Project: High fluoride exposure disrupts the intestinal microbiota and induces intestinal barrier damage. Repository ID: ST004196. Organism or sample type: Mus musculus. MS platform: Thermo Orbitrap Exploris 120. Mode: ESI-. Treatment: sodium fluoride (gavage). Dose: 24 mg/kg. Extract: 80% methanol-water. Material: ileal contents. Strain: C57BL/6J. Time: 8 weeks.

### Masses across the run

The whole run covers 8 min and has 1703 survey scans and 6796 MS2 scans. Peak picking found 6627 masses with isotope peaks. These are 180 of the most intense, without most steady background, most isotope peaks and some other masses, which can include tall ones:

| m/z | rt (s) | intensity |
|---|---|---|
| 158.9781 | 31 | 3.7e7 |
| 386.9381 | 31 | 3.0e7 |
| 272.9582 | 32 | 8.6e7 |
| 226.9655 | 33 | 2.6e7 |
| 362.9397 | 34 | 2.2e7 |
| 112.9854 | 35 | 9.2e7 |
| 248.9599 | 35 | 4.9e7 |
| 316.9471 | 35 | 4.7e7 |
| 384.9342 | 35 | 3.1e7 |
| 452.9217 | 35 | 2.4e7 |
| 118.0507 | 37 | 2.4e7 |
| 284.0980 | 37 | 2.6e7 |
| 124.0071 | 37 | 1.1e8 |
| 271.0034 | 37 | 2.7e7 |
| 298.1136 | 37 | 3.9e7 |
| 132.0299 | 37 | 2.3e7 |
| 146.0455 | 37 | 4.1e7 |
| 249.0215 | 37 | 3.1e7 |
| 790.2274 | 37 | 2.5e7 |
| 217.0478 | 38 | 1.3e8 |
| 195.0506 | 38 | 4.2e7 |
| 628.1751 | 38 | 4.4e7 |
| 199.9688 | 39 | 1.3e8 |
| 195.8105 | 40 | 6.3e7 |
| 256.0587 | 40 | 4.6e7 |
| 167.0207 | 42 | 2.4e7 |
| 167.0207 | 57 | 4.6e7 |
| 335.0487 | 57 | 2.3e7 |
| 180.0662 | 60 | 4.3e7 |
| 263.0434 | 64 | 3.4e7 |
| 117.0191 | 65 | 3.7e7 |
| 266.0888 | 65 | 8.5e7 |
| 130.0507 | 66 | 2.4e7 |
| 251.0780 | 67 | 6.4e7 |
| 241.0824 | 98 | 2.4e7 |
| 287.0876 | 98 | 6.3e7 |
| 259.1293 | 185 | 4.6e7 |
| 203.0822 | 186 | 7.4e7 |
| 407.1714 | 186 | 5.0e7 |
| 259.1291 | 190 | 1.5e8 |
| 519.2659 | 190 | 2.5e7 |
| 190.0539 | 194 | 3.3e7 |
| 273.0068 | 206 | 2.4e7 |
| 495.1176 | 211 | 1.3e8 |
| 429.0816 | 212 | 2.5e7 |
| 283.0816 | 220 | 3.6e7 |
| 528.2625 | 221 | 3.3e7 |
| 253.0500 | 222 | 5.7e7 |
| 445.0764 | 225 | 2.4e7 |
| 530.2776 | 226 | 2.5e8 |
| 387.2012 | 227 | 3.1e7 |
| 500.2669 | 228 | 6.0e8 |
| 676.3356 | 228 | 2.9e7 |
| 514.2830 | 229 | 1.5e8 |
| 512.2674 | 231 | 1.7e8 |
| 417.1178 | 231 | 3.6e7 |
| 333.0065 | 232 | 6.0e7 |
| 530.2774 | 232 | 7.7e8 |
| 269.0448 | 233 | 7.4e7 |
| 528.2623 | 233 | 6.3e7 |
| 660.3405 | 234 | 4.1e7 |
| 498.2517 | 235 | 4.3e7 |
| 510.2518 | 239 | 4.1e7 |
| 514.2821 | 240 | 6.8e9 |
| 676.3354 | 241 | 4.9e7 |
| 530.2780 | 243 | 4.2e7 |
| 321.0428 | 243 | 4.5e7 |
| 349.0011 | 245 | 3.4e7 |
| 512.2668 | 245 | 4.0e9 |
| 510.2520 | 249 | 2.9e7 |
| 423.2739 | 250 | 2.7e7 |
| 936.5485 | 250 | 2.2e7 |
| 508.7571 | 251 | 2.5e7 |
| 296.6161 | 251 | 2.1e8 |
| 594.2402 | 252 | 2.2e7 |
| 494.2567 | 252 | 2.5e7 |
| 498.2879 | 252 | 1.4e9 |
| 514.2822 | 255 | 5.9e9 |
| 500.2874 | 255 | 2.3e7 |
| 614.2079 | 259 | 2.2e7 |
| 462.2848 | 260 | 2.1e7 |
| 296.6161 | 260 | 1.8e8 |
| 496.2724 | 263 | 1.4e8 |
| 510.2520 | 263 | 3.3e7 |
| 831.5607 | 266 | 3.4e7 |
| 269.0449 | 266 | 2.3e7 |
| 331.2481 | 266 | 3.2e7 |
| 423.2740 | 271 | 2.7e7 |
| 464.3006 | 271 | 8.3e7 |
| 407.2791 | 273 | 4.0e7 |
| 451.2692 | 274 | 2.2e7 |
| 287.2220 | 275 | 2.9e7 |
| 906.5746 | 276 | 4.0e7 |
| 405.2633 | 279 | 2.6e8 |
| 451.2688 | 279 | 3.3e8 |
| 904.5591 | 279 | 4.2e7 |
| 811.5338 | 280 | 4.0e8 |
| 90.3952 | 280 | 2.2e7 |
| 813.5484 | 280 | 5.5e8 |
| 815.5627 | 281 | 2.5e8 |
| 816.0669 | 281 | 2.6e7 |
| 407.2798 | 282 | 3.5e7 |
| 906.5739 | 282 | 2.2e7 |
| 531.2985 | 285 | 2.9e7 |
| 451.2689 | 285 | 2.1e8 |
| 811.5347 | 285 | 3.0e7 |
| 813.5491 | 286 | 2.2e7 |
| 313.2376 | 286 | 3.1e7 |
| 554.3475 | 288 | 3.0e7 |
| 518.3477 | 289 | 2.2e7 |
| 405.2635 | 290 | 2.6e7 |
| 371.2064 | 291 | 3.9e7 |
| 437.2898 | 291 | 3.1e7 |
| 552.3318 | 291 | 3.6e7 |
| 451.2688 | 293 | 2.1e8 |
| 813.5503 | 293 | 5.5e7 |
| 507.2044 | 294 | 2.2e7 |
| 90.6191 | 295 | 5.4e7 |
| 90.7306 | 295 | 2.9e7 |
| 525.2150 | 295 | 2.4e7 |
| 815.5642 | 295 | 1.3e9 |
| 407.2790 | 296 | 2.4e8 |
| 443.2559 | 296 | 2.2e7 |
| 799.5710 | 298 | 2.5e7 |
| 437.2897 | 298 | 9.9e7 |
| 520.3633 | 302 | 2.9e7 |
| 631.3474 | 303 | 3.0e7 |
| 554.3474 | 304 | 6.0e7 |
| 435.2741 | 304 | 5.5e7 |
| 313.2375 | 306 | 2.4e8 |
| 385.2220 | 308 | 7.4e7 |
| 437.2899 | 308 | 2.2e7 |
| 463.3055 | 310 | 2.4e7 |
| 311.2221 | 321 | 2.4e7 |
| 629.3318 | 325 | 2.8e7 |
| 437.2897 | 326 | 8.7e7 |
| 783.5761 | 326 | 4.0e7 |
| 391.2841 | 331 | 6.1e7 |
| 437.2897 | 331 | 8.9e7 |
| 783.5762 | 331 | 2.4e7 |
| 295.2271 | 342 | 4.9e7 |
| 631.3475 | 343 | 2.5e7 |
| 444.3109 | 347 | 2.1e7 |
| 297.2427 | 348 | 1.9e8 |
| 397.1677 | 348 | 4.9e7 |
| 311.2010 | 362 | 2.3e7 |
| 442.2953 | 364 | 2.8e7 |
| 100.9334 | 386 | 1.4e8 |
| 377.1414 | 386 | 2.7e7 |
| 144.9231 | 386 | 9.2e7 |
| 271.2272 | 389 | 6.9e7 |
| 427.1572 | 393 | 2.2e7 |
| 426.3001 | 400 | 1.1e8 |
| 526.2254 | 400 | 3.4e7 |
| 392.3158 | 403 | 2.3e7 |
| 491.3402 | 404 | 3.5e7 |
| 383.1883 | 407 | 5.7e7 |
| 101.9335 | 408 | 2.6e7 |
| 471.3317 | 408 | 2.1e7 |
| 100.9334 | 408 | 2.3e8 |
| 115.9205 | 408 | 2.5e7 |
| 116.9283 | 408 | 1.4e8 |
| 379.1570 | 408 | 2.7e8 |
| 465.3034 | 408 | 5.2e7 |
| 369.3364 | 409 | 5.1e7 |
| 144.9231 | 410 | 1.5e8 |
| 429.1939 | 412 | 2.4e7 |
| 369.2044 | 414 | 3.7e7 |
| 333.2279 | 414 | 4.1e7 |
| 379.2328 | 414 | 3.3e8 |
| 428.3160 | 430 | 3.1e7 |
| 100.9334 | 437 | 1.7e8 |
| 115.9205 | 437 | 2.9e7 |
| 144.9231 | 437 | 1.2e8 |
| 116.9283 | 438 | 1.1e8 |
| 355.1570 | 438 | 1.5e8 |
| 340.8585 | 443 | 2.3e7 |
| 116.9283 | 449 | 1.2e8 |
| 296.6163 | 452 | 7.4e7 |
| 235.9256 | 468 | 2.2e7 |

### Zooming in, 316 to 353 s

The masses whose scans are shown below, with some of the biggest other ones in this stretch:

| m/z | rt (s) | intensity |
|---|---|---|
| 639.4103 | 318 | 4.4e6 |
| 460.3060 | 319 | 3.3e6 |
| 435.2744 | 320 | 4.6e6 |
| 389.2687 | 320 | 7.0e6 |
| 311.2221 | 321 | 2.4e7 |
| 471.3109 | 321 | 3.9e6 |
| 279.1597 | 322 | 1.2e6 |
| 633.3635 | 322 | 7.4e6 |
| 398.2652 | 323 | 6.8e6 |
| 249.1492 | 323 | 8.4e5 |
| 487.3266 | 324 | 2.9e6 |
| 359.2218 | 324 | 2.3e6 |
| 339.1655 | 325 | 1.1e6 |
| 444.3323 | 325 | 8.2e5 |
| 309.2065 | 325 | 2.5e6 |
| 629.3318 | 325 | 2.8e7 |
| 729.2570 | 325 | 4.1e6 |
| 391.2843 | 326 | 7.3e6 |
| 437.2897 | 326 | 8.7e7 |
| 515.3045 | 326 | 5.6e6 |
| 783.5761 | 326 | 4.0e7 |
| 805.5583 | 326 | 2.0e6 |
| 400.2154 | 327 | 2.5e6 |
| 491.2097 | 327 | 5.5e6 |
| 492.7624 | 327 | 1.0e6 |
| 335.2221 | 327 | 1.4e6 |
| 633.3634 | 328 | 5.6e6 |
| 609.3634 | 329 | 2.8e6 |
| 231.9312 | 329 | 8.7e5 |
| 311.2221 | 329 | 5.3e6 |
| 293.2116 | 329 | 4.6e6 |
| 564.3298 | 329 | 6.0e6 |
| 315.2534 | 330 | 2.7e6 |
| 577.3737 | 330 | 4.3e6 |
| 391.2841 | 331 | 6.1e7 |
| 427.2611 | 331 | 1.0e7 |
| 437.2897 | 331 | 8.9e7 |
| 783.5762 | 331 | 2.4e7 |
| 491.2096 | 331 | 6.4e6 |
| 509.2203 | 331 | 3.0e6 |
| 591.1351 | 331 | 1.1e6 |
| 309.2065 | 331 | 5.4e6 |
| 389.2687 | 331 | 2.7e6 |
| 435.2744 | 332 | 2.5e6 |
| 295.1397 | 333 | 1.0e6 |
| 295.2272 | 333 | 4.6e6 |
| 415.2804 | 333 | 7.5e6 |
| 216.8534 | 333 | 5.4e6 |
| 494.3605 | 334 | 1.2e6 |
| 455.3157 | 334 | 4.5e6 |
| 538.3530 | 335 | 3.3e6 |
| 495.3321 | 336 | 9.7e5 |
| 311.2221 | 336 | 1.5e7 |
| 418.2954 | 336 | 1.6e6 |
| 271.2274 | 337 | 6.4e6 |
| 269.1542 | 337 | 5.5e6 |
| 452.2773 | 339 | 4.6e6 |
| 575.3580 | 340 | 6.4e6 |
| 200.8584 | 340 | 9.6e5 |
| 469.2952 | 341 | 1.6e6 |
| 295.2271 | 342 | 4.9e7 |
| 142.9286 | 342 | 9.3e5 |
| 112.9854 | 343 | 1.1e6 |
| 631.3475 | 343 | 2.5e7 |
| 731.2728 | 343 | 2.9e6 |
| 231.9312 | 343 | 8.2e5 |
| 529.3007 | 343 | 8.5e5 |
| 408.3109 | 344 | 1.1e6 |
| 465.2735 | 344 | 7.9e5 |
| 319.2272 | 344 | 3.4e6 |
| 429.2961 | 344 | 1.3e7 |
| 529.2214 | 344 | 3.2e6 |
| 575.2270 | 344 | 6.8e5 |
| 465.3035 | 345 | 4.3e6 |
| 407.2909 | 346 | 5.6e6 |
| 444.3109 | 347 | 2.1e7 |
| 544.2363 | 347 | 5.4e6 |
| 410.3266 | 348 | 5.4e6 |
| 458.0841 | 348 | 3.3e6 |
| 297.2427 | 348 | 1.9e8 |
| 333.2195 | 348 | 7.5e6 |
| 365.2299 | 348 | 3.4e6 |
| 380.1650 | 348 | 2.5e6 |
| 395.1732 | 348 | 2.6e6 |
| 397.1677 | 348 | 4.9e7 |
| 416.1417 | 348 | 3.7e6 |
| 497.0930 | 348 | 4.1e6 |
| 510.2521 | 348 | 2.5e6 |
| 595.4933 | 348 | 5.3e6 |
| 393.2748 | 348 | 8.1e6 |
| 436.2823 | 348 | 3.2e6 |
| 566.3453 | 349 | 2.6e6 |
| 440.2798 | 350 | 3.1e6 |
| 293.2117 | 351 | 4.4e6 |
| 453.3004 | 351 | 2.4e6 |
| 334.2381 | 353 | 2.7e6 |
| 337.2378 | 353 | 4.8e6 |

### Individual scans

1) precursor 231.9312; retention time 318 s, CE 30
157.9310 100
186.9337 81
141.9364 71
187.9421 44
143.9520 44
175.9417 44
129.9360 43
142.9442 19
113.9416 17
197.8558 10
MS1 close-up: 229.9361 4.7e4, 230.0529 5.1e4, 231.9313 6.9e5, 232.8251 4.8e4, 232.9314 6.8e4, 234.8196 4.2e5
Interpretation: Likely inorganic or metal-containing ion.

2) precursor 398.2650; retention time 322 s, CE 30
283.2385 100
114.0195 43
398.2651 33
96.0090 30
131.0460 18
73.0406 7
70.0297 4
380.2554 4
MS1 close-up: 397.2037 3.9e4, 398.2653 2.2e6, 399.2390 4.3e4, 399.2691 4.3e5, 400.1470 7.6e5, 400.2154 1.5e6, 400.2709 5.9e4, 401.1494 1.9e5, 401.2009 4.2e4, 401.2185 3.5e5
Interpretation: Composition C20H36N3O5-; not identified further. Class: Carboxylic acids and derivatives.
Peaks: 70.0297 C3H4NO-; 73.0406 C2H5N2O-; 96.0090 C4H2NO2-; 114.0195 C4H4NO3-; 131.0460 C4H7N2O3-; 283.2385 C16H31N2O2- loss of C4H5NO3; 398.2651 C20H36N3O5- (precursor)

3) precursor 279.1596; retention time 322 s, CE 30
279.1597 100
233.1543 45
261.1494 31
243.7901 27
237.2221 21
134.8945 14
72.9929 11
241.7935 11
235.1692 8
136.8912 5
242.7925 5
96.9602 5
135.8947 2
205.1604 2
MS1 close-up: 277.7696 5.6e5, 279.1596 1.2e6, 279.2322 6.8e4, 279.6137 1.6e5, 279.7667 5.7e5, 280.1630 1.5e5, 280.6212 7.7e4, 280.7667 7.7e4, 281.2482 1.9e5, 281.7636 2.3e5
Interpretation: Composition C16H23O4-; not identified further.
Peaks: 72.9929 C2HO3-; 233.1543 C15H21O2- loss of CH2O2; 235.1692 C15H23O2- loss of CO2; 261.1494 C16H21O3- loss of H2O; 279.1597 C16H23O4- (precursor)

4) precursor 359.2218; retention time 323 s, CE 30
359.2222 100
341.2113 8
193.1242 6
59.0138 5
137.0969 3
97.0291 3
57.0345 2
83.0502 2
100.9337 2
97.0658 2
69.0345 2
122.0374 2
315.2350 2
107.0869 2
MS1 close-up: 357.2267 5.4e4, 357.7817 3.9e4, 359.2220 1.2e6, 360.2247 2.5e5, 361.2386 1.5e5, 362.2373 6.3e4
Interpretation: C22H31O4-; most likely C22H32O4 as [M-H]-. No structure assigned.
Peaks: 57.0345 C3H5O-; 59.0138 C2H3O2-; 69.0345 C4H5O-; 83.0502 C5H7O-; 97.0291 C5H5O2-; 97.0658 C6H9O-; 107.0869 C8H11-; 122.0374 C7H6O2-•; 137.0969 C9H13O-; 341.2113 C22H29O3- loss of H2O; 359.2222 C22H31O4- (precursor)

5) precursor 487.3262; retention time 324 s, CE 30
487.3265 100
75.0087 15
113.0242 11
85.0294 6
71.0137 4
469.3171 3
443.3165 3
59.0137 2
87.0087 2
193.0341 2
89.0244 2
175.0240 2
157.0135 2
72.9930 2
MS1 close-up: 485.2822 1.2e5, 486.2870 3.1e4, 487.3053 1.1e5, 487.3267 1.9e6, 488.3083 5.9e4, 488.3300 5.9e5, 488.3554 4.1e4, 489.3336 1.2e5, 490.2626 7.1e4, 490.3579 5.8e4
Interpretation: C26H47O8-; most likely C26H48O8 as [M-H]-. No structure assigned.
Peaks: 59.0137 C2H3O2-; 71.0137 C3H3O2-; 72.9930 C2HO3-; 75.0087 C2H3O3-; 85.0294 C4H5O2-; 87.0087 C3H3O3-; 89.0244 C3H5O3-; 113.0242 C5H5O3-; 157.0135 C6H5O5-; 175.0240 C6H7O6-; 193.0341 C6H9O7-; 469.3171 C26H45O7- loss of H2O; 487.3265 C26H47O8- (precursor)

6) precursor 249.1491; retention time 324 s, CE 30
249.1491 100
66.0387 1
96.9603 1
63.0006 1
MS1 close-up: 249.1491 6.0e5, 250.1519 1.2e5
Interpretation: Tentative composition C15H21O3-.

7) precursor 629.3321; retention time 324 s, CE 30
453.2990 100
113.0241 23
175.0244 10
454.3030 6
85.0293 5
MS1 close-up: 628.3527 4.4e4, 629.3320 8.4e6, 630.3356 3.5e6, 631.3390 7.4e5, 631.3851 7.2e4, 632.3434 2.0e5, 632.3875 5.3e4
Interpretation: Tentative composition C35H49O10-.
Peaks: 85.0293 C4H5O2-; 113.0241 C5H5O3-; 175.0244 C6H7O6-; 453.2990 C29H41O4- loss of C6H8O6

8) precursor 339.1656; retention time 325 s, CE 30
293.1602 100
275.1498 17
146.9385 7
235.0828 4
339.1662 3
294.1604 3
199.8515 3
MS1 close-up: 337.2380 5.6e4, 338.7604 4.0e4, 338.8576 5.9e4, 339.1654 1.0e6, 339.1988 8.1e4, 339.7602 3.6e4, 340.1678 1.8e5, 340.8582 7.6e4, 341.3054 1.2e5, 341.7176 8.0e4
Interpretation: Precursor ion composition C14H27O9-; no structure assigned.
Peaks: 275.1498 C13H23O6- loss of CH2O2 + H2O; 293.1602 C13H25O7- loss of CH2O2; 339.1662 C14H27O9- (precursor)

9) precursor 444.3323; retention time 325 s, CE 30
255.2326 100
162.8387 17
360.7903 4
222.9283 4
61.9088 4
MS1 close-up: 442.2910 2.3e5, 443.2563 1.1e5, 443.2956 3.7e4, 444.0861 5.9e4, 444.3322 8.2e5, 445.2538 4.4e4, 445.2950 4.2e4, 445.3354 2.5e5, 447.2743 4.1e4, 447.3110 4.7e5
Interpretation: Composition C24H46NO6-; not identified further.
Peaks: 255.2326 C16H31O2- loss of C8H15NO4

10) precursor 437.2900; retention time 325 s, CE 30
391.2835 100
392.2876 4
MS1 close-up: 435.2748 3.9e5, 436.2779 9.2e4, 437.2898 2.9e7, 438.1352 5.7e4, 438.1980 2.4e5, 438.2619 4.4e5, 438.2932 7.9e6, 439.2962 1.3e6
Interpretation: Composition C25H41O6-; not identified further. Class: Steroids and steroid derivatives.
Peaks: 391.2835 C24H39O4- loss of CH2O2

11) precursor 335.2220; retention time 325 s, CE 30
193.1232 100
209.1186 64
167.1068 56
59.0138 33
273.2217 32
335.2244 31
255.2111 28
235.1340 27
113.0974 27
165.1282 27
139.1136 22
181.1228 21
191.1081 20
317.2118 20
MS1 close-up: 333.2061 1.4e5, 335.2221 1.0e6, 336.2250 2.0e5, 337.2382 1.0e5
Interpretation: Composition C20H31O4-; not identified further. Class: Fatty Acyls.
Peaks: 59.0138 C2H3O2-; 113.0974 C7H13O-; 165.1282 C11H17O- loss of C9H14O3; 167.1068 C10H15O2- loss of C10H16O2; 181.1228 C11H17O2- loss of C9H14O2; 191.1081 C12H15O2- loss of C8H16O2; 193.1232 C12H17O2- loss of C8H14O2; 209.1186 C12H17O3- loss of C8H14O; 235.1340 C14H19O3- loss of C6H12O; 255.2111 C19H27- loss of CH4O4; 273.2217 C19H29O- loss of CH2O3; 317.2118 C20H29O3- loss of H2O; 335.2244 C20H31O4- (precursor)

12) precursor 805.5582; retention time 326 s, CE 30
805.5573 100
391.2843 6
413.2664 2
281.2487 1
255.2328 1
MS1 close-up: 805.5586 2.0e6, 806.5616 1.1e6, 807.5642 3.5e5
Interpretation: Appears at about the same time as scan 10, and together they fit one molecule, C24H40O4, as [M+HCOO]- there and [2M+Na-2H]- here. That would make the ion C48H78NaO8-.
Peaks: 255.2328 C16H31O2-; 281.2487 C18H33O2-; 391.2843 C24H39O4-; 413.2664 C24H38NaO4-; 805.5573 C48H78NaO8- (precursor)

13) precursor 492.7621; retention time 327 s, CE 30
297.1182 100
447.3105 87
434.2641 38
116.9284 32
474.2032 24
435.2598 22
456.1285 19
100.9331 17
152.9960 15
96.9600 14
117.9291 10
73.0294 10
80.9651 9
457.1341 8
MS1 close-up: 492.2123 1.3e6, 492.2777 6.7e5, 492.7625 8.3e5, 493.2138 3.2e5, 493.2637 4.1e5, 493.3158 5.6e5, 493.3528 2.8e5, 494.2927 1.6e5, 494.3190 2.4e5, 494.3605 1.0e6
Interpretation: No confident match or formula. The spectrum may be mixed.

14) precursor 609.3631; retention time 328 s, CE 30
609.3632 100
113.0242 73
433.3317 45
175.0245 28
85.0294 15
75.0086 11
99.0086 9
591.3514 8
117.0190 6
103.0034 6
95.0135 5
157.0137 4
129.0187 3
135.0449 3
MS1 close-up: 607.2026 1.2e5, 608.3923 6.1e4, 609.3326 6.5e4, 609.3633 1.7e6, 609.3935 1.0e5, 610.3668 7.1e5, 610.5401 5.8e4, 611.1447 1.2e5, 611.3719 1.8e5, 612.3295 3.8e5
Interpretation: Composition C33H53O10-; not identified further.
Peaks: 75.0086 C2H3O3-; 85.0294 C4H5O2-; 95.0135 C5H3O2-; 99.0086 C4H3O3-; 103.0034 C3H3O4-; 113.0242 C5H5O3-; 117.0190 C4H5O4-; 129.0187 C5H5O4-; 135.0449 C8H7O2-; 157.0137 C6H5O5-; 175.0245 C6H7O6-; 433.3317 C27H45O4- loss of C6H8O6; 591.3514 C33H51O9- loss of H2O; 609.3632 C33H53O10- (precursor)

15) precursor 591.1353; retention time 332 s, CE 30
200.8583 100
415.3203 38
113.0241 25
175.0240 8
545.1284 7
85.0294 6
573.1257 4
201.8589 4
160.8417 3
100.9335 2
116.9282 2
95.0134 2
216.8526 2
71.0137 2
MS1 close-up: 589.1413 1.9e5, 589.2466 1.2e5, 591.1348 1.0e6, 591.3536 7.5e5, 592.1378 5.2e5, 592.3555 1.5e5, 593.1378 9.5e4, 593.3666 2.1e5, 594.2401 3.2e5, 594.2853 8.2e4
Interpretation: No annotation.

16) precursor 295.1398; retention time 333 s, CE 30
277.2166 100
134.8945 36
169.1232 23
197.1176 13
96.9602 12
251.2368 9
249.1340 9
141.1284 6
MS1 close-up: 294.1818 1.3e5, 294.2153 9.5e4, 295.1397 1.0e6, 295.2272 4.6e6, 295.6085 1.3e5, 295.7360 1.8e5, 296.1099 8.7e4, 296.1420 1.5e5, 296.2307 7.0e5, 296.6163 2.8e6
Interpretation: Unassigned. The spectrum may be mixed.

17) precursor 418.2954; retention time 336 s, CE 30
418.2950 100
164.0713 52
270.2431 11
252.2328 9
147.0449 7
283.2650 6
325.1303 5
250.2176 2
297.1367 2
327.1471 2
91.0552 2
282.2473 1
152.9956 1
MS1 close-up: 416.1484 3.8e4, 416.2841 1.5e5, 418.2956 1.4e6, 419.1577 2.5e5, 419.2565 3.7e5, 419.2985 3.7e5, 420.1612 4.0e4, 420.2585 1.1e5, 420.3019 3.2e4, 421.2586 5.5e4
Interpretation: C25H40NO4-; most likely C25H41NO4 as [M-H]-. No structure assigned. Class: Carboxylic acids and derivatives.
Peaks: 147.0449 C9H7O2-; 164.0713 C9H10NO2-; 250.2176 C16H28NO- loss of C9H12O3; 252.2328 C16H30NO- loss of C9H10O3; 270.2431 C16H32NO2- loss of C9H8O2; 418.2950 C25H40NO4- (precursor)

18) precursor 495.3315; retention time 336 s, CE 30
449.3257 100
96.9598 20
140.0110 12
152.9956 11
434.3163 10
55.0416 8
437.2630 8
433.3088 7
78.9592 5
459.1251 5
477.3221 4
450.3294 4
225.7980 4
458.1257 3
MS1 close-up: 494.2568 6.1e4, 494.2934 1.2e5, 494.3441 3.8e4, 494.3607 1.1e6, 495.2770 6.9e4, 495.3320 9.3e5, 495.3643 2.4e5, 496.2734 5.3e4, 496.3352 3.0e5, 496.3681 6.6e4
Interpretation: Composition C28H47O7-; not identified further. Class: Steroids and steroid derivatives. A better scan would help confirm this.
Peaks: 140.0110 C6H4O4-•; 449.3257 C27H45O5- loss of CH2O2; 477.3221 C28H45O6- loss of H2O

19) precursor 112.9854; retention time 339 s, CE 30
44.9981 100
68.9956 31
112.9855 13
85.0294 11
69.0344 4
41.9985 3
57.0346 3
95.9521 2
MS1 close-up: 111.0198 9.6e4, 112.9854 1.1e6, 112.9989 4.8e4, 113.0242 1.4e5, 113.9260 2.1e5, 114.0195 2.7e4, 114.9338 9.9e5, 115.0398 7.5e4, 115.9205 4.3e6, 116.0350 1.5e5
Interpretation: Composition C2F3O2-; not identified further. Much of the strong signal is not assigned to this ion.

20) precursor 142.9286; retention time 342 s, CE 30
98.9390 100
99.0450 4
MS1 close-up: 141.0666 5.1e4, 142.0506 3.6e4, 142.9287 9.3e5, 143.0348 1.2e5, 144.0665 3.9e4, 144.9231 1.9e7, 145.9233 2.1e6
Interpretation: Likely inorganic or metal-containing ion. A better scan would help confirm this.

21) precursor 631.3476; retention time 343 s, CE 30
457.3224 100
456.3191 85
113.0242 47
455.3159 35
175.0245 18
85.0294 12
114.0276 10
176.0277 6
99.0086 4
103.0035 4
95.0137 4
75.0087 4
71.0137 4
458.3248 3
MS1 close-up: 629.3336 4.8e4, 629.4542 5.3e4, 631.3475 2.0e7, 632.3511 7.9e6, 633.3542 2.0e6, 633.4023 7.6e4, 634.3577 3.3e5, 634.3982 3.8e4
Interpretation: C35H51O10-; most likely C35H52O10 as [M-H]-. No structure assigned. Much of the strong signal is not assigned to this ion.

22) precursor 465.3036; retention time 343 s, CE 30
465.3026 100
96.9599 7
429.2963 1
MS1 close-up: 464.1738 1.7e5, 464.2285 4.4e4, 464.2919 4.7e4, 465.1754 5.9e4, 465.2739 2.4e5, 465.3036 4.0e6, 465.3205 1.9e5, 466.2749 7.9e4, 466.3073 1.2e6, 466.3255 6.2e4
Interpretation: C27H45O4S-; most likely C27H46O4S as [M-H]-. No structure assigned. Class: Steroids and steroid derivatives. A better scan would help confirm this.
Chance of each structure for C27H46O4S [M-H]-: cholesterol sulfate, CC(C)CCCC(C)C1CCC2C3CC=C4CC(OS(=O)(=O)O)CCC4(C)C3CCC12C: 0.37; CC(CCC(C)(C)C)C1CCC2C3CC=C4CC(OS(=O)(=O)O)CCC4(C)C3CCC12C: 0.09; CC(C)CCCC(C)C1CCC2C3CC=C4C(OS(=O)(=O)O)CCCC4(C)C3CCC12C: 0.08; CC(C)CCCC(C)C1CC2C3CC=C4CC(OS(=O)(=O)O)CCC4(C)C3CCC2(C)C1: 0.06; CC(C)CCCC(C)C1CCC2C3CC=C4CCCC(OS(=O)(=O)O)C4(C)C3CCC12C: 0.05; something else: 0.35
Peaks: 96.9599 HO4S-; 465.3026 C27H45O4S- (precursor)

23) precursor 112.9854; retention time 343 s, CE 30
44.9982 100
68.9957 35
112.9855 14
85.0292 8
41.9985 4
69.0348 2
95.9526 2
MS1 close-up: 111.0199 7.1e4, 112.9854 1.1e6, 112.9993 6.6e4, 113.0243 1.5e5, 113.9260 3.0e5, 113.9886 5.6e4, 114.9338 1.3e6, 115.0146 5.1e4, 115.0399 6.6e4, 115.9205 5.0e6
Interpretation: Composition C2F3O2-; not identified further. Much of the strong signal is not assigned to this ion.

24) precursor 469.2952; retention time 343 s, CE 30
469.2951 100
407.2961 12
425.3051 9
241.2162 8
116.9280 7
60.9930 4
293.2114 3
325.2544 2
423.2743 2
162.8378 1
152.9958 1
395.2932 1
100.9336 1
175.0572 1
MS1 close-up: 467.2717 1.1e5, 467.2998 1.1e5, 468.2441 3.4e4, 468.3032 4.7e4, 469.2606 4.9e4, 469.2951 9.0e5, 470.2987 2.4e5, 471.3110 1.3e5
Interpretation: C29H41O5-; most likely C29H42O5 as [M-H]-. No structure assigned.

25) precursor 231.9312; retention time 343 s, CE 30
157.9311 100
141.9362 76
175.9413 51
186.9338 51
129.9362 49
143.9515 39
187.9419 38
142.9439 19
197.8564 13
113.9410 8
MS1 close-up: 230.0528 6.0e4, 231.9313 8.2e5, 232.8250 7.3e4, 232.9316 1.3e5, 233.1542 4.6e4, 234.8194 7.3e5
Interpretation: Likely inorganic or metal-containing ion.

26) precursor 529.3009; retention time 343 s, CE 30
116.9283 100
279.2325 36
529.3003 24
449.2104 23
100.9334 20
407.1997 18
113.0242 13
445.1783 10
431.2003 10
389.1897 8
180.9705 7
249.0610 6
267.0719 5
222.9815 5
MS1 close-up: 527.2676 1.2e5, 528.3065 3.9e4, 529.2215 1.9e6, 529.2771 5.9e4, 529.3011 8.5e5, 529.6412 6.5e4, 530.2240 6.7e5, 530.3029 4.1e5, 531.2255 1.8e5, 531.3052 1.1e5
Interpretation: Composition C27H45O10-; not identified further. A better scan would help confirm this. Much of the strong signal is not assigned to this ion. The spectrum may be mixed.

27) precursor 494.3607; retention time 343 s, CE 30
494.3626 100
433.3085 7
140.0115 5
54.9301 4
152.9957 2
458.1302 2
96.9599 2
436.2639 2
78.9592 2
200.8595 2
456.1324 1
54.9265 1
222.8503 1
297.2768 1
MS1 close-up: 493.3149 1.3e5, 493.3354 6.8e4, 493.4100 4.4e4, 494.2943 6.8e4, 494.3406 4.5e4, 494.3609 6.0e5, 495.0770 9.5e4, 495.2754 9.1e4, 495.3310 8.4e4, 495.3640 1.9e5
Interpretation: Probably LPE O-20:0, C25H54NO6P, as [M-H]-.
Peaks: 78.9592 O3P-; 140.0115 C2H7NO4P-; 152.9957 C3H6O5P-; 433.3085 C23H46O5P- loss of C2H7NO; 494.3626 C25H53NO6P- (precursor)

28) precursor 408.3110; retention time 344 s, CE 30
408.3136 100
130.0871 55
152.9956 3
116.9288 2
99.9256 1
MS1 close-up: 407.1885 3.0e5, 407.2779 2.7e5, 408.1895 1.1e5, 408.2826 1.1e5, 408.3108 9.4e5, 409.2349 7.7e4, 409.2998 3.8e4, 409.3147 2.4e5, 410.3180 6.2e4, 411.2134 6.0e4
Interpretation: Candidate ion formulas, none certain: C24H42NO4-, score 0.90. If right, neutral C24H43NO4, [M-H]-.

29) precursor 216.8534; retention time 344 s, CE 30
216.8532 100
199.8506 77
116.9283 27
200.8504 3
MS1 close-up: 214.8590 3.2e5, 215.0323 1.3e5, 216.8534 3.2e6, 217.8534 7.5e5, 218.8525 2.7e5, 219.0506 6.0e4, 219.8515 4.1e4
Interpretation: Likely inorganic or metal-containing ion.

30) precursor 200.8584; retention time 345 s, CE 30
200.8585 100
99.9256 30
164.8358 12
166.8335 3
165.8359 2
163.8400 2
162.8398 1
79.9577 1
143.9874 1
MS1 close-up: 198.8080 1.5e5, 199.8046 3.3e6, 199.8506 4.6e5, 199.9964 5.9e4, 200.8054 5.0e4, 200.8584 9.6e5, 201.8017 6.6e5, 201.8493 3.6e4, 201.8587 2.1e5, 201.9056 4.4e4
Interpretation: Likely inorganic or metal-containing ion.

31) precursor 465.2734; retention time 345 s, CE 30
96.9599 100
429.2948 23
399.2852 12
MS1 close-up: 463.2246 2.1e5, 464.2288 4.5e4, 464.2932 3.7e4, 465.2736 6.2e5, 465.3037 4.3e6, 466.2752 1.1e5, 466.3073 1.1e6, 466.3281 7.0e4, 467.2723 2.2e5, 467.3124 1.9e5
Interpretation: Tentative composition C22H42ClN2O6-. This ion alone may not settle the call. The spectrum may be mixed.

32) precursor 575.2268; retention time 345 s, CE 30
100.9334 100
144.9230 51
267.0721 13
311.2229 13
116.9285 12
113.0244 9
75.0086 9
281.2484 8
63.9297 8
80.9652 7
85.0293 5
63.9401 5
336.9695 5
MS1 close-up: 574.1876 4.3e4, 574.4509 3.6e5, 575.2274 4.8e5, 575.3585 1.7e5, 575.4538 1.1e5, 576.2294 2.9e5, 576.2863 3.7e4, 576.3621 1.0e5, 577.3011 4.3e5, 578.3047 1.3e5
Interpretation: Not annotated. The spectrum may be mixed.

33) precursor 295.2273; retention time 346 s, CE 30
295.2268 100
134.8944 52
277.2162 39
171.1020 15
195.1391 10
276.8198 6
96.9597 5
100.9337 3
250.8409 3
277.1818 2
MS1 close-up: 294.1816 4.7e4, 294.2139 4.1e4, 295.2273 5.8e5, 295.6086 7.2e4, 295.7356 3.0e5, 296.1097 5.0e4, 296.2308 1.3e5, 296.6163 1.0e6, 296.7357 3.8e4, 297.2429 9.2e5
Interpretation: Composition C18H31O3-; not identified further. Class: Fatty Acyls. May be an in-source fragment.
Peaks: 171.1020 C9H15O3- loss of C9H16; 195.1391 C12H19O2- loss of C6H12O; 277.2162 C18H29O2- loss of H2O; 295.2268 C18H31O3- (precursor)

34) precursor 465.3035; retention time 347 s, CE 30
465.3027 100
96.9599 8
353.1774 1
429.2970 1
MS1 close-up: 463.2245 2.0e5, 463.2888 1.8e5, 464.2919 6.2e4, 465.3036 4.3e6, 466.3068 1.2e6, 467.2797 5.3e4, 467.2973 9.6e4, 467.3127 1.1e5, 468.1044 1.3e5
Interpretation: Tentatively cholesterol sulfate, CC(C)CCCC(C)C1CCC2C3CC=C4CC(OS(=O)(=O)O)CCC4(C)C3CCC12C or a related isomer (C27H46O4S, [M-H]-). Class: Steroids and steroid derivatives.
Chance of each structure for C27H46O4S [M-H]-: cholesterol sulfate, CC(C)CCCC(C)C1CCC2C3CC=C4CC(OS(=O)(=O)O)CCC4(C)C3CCC12C: 0.41; CC(CCC(C)(C)C)C1CCC2C3CC=C4CC(OS(=O)(=O)O)CCC4(C)C3CCC12C: 0.09; CC(C)CCCC(C)C1CCC2C3CC=C4C(OS(=O)(=O)O)CCCC4(C)C3CCC12C: 0.09; CC(C)CCCC(C)C1CC2C3CC=C4CC(OS(=O)(=O)O)CCC4(C)C3CCC2(C)C1: 0.07; CC(C)CCCC(C)C1CCC2C3CC=C4CCCC(OS(=O)(=O)O)C4(C)C3CCC12C: 0.05; something else: 0.29
Peaks: 96.9599 HO4S-; 353.1774 C19H29O4S- loss of C8H16; 465.3027 C27H45O4S- (precursor)

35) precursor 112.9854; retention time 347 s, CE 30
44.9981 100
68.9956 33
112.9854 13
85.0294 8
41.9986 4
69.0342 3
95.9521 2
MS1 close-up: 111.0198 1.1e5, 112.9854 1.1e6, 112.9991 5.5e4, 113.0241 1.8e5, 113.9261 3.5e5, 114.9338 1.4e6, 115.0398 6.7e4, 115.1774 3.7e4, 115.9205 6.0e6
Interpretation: Composition C2F3O2-; not identified further. Much of the strong signal is not assigned to this ion.

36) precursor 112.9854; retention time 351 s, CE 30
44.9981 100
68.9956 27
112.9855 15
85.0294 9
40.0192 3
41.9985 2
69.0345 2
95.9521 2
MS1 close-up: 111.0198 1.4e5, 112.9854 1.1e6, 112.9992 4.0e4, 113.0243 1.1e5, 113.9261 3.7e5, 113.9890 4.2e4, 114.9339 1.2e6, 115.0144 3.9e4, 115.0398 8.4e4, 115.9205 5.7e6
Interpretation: Composition C2F3O2-; not identified further. Much of the strong signal is not assigned to this ion.

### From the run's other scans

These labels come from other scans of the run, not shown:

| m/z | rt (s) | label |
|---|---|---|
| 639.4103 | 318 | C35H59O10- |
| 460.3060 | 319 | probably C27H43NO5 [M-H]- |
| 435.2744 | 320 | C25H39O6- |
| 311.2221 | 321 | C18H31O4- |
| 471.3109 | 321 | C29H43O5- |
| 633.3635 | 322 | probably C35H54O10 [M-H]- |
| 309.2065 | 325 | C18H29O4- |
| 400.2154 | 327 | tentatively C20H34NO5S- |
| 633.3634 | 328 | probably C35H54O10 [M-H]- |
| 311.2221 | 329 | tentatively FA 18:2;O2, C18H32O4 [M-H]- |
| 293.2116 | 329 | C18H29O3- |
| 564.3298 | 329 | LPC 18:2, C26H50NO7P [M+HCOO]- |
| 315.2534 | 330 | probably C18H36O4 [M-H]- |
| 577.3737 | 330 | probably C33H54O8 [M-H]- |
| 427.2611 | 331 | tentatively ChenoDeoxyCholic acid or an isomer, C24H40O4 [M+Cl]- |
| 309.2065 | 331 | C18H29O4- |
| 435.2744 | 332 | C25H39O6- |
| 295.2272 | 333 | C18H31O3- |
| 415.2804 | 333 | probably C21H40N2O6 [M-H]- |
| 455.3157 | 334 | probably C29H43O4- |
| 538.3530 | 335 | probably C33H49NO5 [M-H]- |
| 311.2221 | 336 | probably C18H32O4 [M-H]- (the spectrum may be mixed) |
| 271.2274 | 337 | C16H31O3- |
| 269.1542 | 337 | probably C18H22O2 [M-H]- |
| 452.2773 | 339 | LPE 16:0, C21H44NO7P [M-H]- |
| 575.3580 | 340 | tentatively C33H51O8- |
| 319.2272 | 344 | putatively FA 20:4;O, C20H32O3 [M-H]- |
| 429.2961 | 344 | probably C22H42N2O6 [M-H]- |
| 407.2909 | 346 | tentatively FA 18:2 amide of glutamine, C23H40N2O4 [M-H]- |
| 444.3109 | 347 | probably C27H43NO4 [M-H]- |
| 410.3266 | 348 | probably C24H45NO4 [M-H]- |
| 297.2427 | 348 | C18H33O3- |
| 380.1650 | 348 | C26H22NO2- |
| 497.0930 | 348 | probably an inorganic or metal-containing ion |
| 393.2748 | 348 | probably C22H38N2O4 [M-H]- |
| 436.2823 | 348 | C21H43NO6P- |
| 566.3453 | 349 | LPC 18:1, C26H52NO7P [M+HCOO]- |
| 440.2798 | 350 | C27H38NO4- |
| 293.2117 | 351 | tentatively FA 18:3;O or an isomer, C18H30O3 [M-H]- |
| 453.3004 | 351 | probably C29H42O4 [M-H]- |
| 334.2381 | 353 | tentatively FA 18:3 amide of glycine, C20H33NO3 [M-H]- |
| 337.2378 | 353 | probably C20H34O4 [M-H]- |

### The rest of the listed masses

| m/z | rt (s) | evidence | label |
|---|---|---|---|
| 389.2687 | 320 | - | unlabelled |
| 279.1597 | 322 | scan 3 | C16H23O4- |
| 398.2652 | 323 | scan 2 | C20H36N3O5- |
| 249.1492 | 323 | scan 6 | tentatively C15H21O3- |
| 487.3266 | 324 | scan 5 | probably C26H48O8 [M-H]- |
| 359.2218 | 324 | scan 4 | probably C22H32O4 [M-H]- |
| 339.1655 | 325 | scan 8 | C14H27O9- |
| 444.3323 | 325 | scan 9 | C24H46NO6- |
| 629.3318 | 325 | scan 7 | tentatively C35H49O10- |
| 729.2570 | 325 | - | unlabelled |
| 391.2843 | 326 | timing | probably [M-H]- of the molecule that gives 437.2897 (C24H40O4) |
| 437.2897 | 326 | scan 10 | C25H41O6-, which with 391.2843, 783.5761 and 805.5583 fits [M+HCOO]- of C24H40O4 |
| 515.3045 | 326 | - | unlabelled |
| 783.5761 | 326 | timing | probably [2M-H]- of the molecule that gives 437.2897 (C24H40O4) |
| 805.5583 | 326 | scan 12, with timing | probably [2M+Na-2H]- of the molecule that gives 437.2897 (C24H40O4) |
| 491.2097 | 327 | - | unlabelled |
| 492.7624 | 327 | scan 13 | unlabelled |
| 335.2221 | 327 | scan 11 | C20H31O4- |
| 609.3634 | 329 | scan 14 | C33H53O10- |
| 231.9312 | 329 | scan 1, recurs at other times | probably an inorganic or metal-containing ion (perhaps background, or a peak's tail) |
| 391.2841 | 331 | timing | probably [M-H]- of the molecule that gives 427.2611 (tentatively ChenoDeoxyCholic acid or an isomer) |
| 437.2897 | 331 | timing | probably [M+HCOO]- of the molecule that gives 427.2611 (tentatively ChenoDeoxyCholic acid or an isomer) |
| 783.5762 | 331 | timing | probably [2M-H]- of the molecule that gives 427.2611 (tentatively ChenoDeoxyCholic acid or an isomer) |
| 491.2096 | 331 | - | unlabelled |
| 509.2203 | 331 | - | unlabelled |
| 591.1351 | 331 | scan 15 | unlabelled |
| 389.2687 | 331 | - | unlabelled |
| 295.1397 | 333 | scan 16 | unlabelled |
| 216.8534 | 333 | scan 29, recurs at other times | probably an inorganic or metal-containing ion (perhaps background, or a peak's tail) |
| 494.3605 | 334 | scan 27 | likely LPE O-20:0, C25H54NO6P [M-H]- |
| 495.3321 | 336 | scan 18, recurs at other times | probably C28H47O7- (perhaps background, or a peak's tail) |
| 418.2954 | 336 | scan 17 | probably C25H41NO4 [M-H]- |
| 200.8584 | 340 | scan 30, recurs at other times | probably an inorganic or metal-containing ion (perhaps background, or a peak's tail) |
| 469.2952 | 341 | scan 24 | probably C29H42O5 [M-H]- |
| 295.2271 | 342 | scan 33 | C18H31O3- |
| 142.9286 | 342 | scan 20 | probably an inorganic or metal-containing ion |
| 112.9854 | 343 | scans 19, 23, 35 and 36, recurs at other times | probably C2F3O2- (the spectrum may be mixed) (perhaps background, or a peak's tail) |
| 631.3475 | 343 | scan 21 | probably C35H52O10 [M-H]- (the spectrum may be mixed) |
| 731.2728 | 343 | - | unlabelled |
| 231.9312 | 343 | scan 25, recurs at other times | probably an inorganic or metal-containing ion (perhaps background, or a peak's tail) |
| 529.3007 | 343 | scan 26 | probably C27H45O10- (the spectrum may be mixed) |
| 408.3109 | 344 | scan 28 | unlabelled |
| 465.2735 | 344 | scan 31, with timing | probably [M+Cl]- of the molecule that gives 429.2961 (C22H42N2O6) |
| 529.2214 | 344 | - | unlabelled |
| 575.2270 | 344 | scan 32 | unlabelled |
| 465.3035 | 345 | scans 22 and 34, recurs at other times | tentatively cholesterol sulfate or an isomer, C27H46O4S [M-H]- (perhaps background, or a peak's tail) |
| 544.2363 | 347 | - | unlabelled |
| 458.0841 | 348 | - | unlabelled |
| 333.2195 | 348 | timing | probably [M+Cl]- of the molecule that gives 297.2427 (C18H34O3) |
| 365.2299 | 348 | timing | probably [M-H+HCOONa]- of the molecule that gives 297.2427 (C18H34O3) |
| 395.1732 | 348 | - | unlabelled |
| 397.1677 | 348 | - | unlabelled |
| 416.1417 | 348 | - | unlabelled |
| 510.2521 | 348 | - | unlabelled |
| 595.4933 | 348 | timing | probably [2M-H]- of the molecule that gives 297.2427 (C18H34O3) |

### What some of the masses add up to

- At 326 s, 4 masses probably come from one molecule, C24H40O4: 437.2897 [M+HCOO]-, 391.2843 [M-H]-, 783.5761 [2M-H]- and 805.5583 [2M+Na-2H]-.
- At 331 s, 4 masses probably come from one molecule, tentatively ChenoDeoxyCholic acid or an isomer (C24H40O4): 427.2611 [M+Cl]-, 391.2841 [M-H]-, 437.2897 [M+HCOO]- and 783.5762 [2M-H]-.
- At 344 s, 2 masses probably come from one molecule, C22H42N2O6: 429.2961 [M-H]- and 465.2735 [M+Cl]-.
- At 348 s, 4 masses probably come from one molecule, C18H34O3: 297.2427 [M-H]-, 333.2195 [M+Cl]-, 365.2299 [M-H+HCOONa]- and 595.4933 [2M-H]-.